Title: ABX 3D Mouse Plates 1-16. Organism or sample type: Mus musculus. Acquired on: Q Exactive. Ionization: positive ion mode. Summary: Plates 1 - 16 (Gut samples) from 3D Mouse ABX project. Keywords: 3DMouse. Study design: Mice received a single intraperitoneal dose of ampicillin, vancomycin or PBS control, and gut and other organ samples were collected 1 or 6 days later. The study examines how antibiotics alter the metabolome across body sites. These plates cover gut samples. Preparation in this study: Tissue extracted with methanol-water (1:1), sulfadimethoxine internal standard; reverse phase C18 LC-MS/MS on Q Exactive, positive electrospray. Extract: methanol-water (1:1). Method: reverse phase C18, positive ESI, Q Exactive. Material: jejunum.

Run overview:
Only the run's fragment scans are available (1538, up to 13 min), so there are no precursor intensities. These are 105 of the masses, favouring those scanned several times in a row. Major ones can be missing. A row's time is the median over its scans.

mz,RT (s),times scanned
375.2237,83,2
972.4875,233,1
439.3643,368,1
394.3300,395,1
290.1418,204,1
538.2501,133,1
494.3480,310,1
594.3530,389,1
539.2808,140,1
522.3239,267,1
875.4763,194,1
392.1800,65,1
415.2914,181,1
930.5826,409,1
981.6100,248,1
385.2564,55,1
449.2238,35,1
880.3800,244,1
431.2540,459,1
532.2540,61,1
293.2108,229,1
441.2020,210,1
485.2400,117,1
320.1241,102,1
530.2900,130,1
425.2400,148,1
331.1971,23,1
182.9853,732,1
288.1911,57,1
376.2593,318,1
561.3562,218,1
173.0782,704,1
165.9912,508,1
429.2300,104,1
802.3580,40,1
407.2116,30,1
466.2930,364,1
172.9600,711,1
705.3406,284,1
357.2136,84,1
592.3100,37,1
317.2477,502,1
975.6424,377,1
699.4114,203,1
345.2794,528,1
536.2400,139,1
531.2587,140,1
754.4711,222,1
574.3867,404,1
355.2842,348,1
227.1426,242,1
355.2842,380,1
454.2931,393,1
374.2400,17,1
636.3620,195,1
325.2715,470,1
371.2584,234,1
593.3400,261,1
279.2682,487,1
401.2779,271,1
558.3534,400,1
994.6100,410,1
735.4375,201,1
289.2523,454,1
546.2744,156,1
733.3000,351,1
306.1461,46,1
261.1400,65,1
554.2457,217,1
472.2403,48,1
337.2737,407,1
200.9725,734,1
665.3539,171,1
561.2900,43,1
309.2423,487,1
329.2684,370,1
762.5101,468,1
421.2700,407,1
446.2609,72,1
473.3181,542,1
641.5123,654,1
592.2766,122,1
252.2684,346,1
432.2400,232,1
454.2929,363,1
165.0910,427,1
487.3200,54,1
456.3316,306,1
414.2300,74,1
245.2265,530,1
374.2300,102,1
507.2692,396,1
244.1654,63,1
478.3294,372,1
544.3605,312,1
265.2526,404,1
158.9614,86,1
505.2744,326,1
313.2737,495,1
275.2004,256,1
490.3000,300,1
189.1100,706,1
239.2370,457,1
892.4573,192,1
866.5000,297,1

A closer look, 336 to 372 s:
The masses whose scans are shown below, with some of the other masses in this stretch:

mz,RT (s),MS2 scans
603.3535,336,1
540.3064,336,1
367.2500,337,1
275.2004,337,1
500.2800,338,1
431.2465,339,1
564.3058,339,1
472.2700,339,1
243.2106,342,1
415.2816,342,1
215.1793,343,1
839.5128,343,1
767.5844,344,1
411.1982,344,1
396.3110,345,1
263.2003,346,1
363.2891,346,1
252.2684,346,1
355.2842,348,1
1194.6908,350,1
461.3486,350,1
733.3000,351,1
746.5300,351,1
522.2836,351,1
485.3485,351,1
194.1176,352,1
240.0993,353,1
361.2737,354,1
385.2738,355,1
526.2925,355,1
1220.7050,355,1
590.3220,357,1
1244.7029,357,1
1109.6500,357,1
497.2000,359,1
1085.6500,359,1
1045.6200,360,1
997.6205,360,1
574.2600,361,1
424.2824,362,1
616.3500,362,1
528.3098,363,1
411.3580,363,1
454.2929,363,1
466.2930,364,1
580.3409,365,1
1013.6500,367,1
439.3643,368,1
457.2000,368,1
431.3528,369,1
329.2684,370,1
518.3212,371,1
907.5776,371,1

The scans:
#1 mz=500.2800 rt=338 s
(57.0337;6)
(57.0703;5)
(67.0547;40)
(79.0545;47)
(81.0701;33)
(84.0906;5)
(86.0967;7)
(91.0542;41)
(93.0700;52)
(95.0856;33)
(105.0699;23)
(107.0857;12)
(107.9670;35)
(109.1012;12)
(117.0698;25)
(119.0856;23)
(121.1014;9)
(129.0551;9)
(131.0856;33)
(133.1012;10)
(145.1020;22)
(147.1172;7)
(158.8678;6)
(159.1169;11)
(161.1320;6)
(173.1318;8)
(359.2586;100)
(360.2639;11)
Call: Peaks explained: 359.2586 C23H35O3+, 93.0700 C7H9+, 91.0542 C7H7+, 79.0545 C6H7+. Composition C25H43NO7P+; not identified further. Estimated probability 1.00. Class: Glycerophospholipids.

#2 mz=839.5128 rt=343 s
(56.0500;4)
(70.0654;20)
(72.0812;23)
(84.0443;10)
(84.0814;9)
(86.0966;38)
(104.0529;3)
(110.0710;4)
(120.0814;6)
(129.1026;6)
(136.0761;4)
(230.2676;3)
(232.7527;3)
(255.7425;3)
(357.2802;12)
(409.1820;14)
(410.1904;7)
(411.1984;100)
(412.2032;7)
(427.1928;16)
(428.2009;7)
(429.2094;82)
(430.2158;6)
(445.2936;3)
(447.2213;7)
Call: Fragments with one fitting formula: 86.0966 C5H12N+, 84.0814 C5H10N+, 84.0443 C4H6NO+, 72.0812 C4H10N+, 70.0654 C4H8N+. Often a marker: 86.0966 (leucine or isoleucine immonium), 70.0654 (proline immonium); isomers are possible. No formula scored well. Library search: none.

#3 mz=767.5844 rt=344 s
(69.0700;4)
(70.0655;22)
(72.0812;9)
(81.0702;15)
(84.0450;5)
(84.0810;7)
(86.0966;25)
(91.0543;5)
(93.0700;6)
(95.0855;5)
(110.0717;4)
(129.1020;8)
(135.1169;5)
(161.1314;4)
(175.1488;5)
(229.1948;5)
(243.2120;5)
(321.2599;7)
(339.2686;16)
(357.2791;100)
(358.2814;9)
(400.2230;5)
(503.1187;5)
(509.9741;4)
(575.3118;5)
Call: Fragments with one fitting formula: 129.1020 C6H13N2O+, 86.0966 C5H12N+, 81.0702 C6H9+, 72.0812 C4H10N+, 70.0655 C4H8N+. Often a marker: 86.0966 (leucine or isoleucine immonium), 70.0655 (proline immonium); isomers are possible. No formula scored well. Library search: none.

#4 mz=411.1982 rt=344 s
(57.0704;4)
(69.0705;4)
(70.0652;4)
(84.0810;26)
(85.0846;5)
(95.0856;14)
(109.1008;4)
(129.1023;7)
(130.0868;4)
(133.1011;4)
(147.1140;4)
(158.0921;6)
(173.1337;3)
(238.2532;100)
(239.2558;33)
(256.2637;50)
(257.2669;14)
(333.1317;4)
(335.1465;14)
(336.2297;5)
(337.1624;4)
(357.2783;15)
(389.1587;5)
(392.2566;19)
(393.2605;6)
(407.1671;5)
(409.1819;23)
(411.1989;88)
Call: Fragments with one fitting formula: 158.0921 C6H12N3O2+, 129.1023 C6H13N2O+, 95.0856 C7H11+, 84.0810 C5H10N+. Often a marker: 84.0810 (lysine or pipecolate immonium); isomers are possible. No formula scored well. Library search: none.

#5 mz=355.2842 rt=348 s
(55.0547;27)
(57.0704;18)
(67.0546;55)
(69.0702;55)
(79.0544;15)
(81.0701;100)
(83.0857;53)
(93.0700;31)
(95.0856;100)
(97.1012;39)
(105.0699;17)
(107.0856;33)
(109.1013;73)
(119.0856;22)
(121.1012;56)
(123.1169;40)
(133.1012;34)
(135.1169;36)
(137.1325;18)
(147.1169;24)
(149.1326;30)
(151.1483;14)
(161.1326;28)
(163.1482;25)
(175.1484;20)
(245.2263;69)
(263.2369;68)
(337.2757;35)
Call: Fragments: 263.2369 C18H31O+, 245.2263 C18H29+, 121.1012 C9H13+, 109.1013 C8H13+, 95.0856 C7H11+, 81.0701 C6H9+. Ion C21H39O4+, likely [M+H]+ of C21H38O4; structure open. Estimated probability 0.97.

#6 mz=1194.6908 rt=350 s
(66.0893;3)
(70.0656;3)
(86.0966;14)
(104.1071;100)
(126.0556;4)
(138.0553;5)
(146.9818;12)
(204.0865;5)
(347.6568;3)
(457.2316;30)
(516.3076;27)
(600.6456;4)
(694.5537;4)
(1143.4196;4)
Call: Fragments with one fitting formula: 104.1071 C5H14NO+, 86.0966 C5H12N+. Often a marker: 104.1071 (choline); isomers are possible. No formula scored well. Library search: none.

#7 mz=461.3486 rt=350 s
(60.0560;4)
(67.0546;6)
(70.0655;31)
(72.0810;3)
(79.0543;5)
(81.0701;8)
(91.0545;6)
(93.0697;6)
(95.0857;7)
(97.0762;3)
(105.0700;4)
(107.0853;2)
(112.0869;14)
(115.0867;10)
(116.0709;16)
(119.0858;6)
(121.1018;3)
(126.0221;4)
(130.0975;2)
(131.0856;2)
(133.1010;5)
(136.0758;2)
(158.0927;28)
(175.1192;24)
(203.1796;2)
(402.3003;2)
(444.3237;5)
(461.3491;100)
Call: Losses from the precursor: NH3 to 444.3237. Peaks explained: 175.1192 C6H15N4O2+, 158.0927 C6H12N3O2+, 116.0709 C5H10NO2+, 115.0867 C5H11N2O+, 112.0869 C5H10N3+, 70.0655 C4H8N+. Probably FA 20:4 amide of arginine, C26H44N4O3, as [M+H]+. Estimated probability 0.79.

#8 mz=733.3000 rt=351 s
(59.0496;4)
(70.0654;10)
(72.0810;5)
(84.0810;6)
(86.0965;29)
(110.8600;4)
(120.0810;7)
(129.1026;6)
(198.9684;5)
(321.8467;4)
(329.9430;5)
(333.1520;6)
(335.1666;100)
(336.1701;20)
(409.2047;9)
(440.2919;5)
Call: Fragments with one fitting formula: 129.1026 C6H13N2O+, 120.0810 C8H10N+, 86.0965 C5H12N+, 84.0810 C5H10N+, 70.0654 C4H8N+. Often a marker: 86.0965 (leucine or isoleucine immonium); isomers are possible. No formula scored well. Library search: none.

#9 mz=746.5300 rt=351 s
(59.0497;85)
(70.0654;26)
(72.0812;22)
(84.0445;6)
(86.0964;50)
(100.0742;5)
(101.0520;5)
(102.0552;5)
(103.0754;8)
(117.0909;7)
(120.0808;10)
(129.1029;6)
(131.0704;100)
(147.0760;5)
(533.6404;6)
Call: Assigned product ions: 131.0704 C6H11O3+, 117.0909 C6H13O2+, 103.0754 C5H11O2+, 59.0497 C3H7O+. Tentative composition C36H76NO14+. Estimated probability 0.78.

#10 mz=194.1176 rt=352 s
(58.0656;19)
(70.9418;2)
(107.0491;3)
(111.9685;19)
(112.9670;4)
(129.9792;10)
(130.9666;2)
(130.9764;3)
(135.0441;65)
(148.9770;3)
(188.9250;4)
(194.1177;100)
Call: Losses from the precursor: C3H9N to 135.0441. Fragments: 135.0441 C8H7O2+, 58.0656 C3H8N+. Ion C11H16NO2+, likely [M]+ of C11H16NO2; structure open. Estimated probability 0.73.
Structure candidates for C11H16NO2 [M]+, most likely first:
  (4-carboxyphenyl)methyl-trimethylazanium, C[N+](C)(C)Cc1ccc(C(=O)O)cc1 50%
  not listed 50%

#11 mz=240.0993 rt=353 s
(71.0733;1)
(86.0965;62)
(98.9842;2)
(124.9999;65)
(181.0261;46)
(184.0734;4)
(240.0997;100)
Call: Losses from the precursor: C3H9N to 181.0261. Assigned product ions: 184.0734 C5H15NO4P+, 181.0261 C5H10O5P+, 124.9999 C2H6O4P+, 86.0965 C5H12N+. Tentatively C[N+](C)(C)CCOP(=O)(O)OCCC=O or a related isomer (C8H19NO5P, [M]+). Estimated probability 0.50.

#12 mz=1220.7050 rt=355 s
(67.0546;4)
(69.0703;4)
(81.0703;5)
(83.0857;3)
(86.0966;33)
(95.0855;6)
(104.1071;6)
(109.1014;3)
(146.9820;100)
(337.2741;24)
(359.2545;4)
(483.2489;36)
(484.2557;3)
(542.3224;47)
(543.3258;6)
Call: Fragments with one fitting formula: 104.1071 C5H14NO+, 95.0855 C7H11+, 86.0966 C5H12N+, 81.0703 C6H9+. No formula scored well. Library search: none.

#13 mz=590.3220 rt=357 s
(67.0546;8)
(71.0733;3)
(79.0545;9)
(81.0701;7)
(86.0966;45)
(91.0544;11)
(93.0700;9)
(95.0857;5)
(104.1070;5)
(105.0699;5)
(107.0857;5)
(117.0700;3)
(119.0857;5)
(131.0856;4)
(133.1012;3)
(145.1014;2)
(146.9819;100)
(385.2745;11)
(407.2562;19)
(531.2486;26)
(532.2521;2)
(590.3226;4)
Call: Losses from the precursor: C3H9N to 531.2486. Tentatively the lipid LPC 22:6 (C30H50NO7P, [M+Na]+). Estimated probability 0.60.

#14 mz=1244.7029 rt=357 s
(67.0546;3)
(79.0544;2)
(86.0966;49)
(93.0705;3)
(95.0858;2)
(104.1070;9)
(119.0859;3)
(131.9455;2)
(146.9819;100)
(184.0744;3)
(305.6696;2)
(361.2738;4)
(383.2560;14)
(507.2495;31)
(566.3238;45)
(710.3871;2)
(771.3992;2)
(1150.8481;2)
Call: Fragments with one fitting formula: 104.1070 C5H14NO+, 86.0966 C5H12N+. No formula scored well. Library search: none.

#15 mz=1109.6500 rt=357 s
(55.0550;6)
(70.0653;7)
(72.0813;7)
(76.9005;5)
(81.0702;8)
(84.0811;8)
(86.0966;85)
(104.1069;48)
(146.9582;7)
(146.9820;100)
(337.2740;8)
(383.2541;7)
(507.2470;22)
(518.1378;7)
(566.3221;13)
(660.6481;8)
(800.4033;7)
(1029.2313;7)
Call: Fragments: 146.9820 C2H5NaO4P+, 104.1069 C5H14NO+, 86.0966 C5H12N+, 84.0811 C5H10N+. Tentative composition C56H100N2NaO14P2+. Estimated probability 0.85. Class: Glycerophospholipids.

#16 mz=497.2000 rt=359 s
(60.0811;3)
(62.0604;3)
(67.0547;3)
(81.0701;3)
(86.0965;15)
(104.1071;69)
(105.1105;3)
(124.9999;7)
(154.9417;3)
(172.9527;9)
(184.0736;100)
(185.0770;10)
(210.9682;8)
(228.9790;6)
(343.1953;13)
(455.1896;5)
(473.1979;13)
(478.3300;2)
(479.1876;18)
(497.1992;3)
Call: Fragments with one fitting formula: 104.1071 C5H14NO+, 86.0965 C5H12N+. Often a marker: 104.1071 (choline); isomers are possible. No formula scored well. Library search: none.

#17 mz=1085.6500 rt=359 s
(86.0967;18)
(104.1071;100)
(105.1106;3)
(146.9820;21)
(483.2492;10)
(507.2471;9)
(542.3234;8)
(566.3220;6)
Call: Fragments: 146.9820 C2H5NaO4P+, 104.1071 C5H14NO+, 86.0967 C5H12N+. Tentative composition C54H100N2NaO14P2+. Estimated probability 0.64.

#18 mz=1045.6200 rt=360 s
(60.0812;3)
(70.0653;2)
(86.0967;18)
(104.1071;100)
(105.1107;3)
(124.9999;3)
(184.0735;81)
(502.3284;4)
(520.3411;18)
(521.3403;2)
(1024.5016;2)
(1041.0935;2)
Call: Fragments with one fitting formula: 104.1071 C5H14NO+, 86.0967 C5H12N+. Often a marker: 104.1071 (choline); isomers are possible. No formula scored well. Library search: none.

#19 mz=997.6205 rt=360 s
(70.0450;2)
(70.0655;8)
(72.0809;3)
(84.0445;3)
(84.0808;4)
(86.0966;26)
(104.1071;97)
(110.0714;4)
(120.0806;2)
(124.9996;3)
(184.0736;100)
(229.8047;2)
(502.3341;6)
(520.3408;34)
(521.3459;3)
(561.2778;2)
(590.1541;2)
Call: Fragments with one fitting formula: 104.1071 C5H14NO+, 86.0966 C5H12N+, 70.0655 C4H8N+. Often a marker: 104.1071 (choline); isomers are possible. No formula scored well. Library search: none.

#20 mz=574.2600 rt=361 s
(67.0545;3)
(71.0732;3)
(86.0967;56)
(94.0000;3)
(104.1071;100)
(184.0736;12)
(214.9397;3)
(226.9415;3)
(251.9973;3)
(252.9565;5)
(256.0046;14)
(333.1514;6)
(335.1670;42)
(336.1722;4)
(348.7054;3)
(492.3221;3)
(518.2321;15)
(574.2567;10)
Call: Fragments with one fitting formula: 104.1071 C5H14NO+, 86.0967 C5H12N+. Often a marker: 104.1071 (choline); isomers are possible. No formula scored well. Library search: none.

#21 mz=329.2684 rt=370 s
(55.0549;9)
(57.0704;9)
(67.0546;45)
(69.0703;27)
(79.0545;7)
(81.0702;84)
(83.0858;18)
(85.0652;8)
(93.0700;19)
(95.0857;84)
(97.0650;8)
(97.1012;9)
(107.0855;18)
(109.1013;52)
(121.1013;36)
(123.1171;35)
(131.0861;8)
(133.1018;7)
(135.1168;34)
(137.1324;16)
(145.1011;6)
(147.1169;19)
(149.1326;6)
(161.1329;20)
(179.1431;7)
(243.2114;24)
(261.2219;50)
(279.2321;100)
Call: Fragments: 279.2321 C18H31O2+, 109.1013 C8H13+, 95.0857 C7H11+, 81.0702 C6H9+. Ion C19H37O4+, likely [M+H]+ of C19H36O4; structure open. Estimated probability 0.86.

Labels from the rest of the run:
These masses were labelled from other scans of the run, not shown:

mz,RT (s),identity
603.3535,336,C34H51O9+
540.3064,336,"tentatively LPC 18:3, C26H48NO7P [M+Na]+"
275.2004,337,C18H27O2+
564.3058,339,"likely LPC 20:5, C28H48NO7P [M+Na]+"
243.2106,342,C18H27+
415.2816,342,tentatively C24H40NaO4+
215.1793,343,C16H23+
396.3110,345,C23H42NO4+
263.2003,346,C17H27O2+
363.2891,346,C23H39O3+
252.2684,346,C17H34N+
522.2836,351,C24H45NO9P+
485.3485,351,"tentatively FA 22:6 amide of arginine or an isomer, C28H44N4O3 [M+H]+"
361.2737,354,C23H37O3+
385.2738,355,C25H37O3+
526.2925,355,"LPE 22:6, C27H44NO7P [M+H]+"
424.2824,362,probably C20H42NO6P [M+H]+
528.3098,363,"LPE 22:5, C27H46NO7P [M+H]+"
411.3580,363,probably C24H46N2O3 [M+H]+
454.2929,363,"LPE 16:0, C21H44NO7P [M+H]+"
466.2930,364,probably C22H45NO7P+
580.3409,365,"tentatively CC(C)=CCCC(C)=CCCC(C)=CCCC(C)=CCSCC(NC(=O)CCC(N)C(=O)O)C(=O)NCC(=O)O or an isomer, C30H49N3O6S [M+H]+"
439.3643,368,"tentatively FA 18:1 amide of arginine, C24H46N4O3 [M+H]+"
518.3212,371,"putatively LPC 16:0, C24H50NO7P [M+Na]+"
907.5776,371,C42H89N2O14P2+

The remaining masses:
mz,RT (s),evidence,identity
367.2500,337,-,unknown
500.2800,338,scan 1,C25H43NO7P+
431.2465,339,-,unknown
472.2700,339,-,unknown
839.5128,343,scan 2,unknown
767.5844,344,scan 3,unknown
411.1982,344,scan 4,unknown
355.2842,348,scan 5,probably C21H38O4 [M+H]+
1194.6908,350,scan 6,unknown
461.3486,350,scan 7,"likely FA 20:4 amide of arginine, C26H44N4O3 [M+H]+"
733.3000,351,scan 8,unknown
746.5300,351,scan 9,tentatively C36H76NO14+
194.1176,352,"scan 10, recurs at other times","probably C11H16NO2 [M]+ (perhaps background, or a peak's tail)"
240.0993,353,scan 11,"tentatively C[N+](C)(C)CCOP(=O)(O)OCCC=O or an isomer, C8H19NO5P [M]+"
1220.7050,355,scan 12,unknown
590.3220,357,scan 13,"tentatively LPC 22:6, C30H50NO7P [M+Na]+"
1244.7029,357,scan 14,unknown
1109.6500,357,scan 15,tentatively C56H100N2NaO14P2+
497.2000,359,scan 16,unknown
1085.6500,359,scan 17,tentatively C54H100N2NaO14P2+
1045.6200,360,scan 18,unknown
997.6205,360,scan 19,unknown
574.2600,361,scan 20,unknown
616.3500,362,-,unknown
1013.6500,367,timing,probably [2M+Na]+ of the molecule that gives 518.3212 (putatively LPC 16:0)
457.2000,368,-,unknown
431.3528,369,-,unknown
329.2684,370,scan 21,probably C19H36O4 [M+H]+

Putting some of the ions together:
- At 371 s, 2 masses probably come from one molecule, putatively LPC 16:0 (C24H50NO7P): 518.3212 [M+Na]+ and 1013.6500 [2M+Na]+.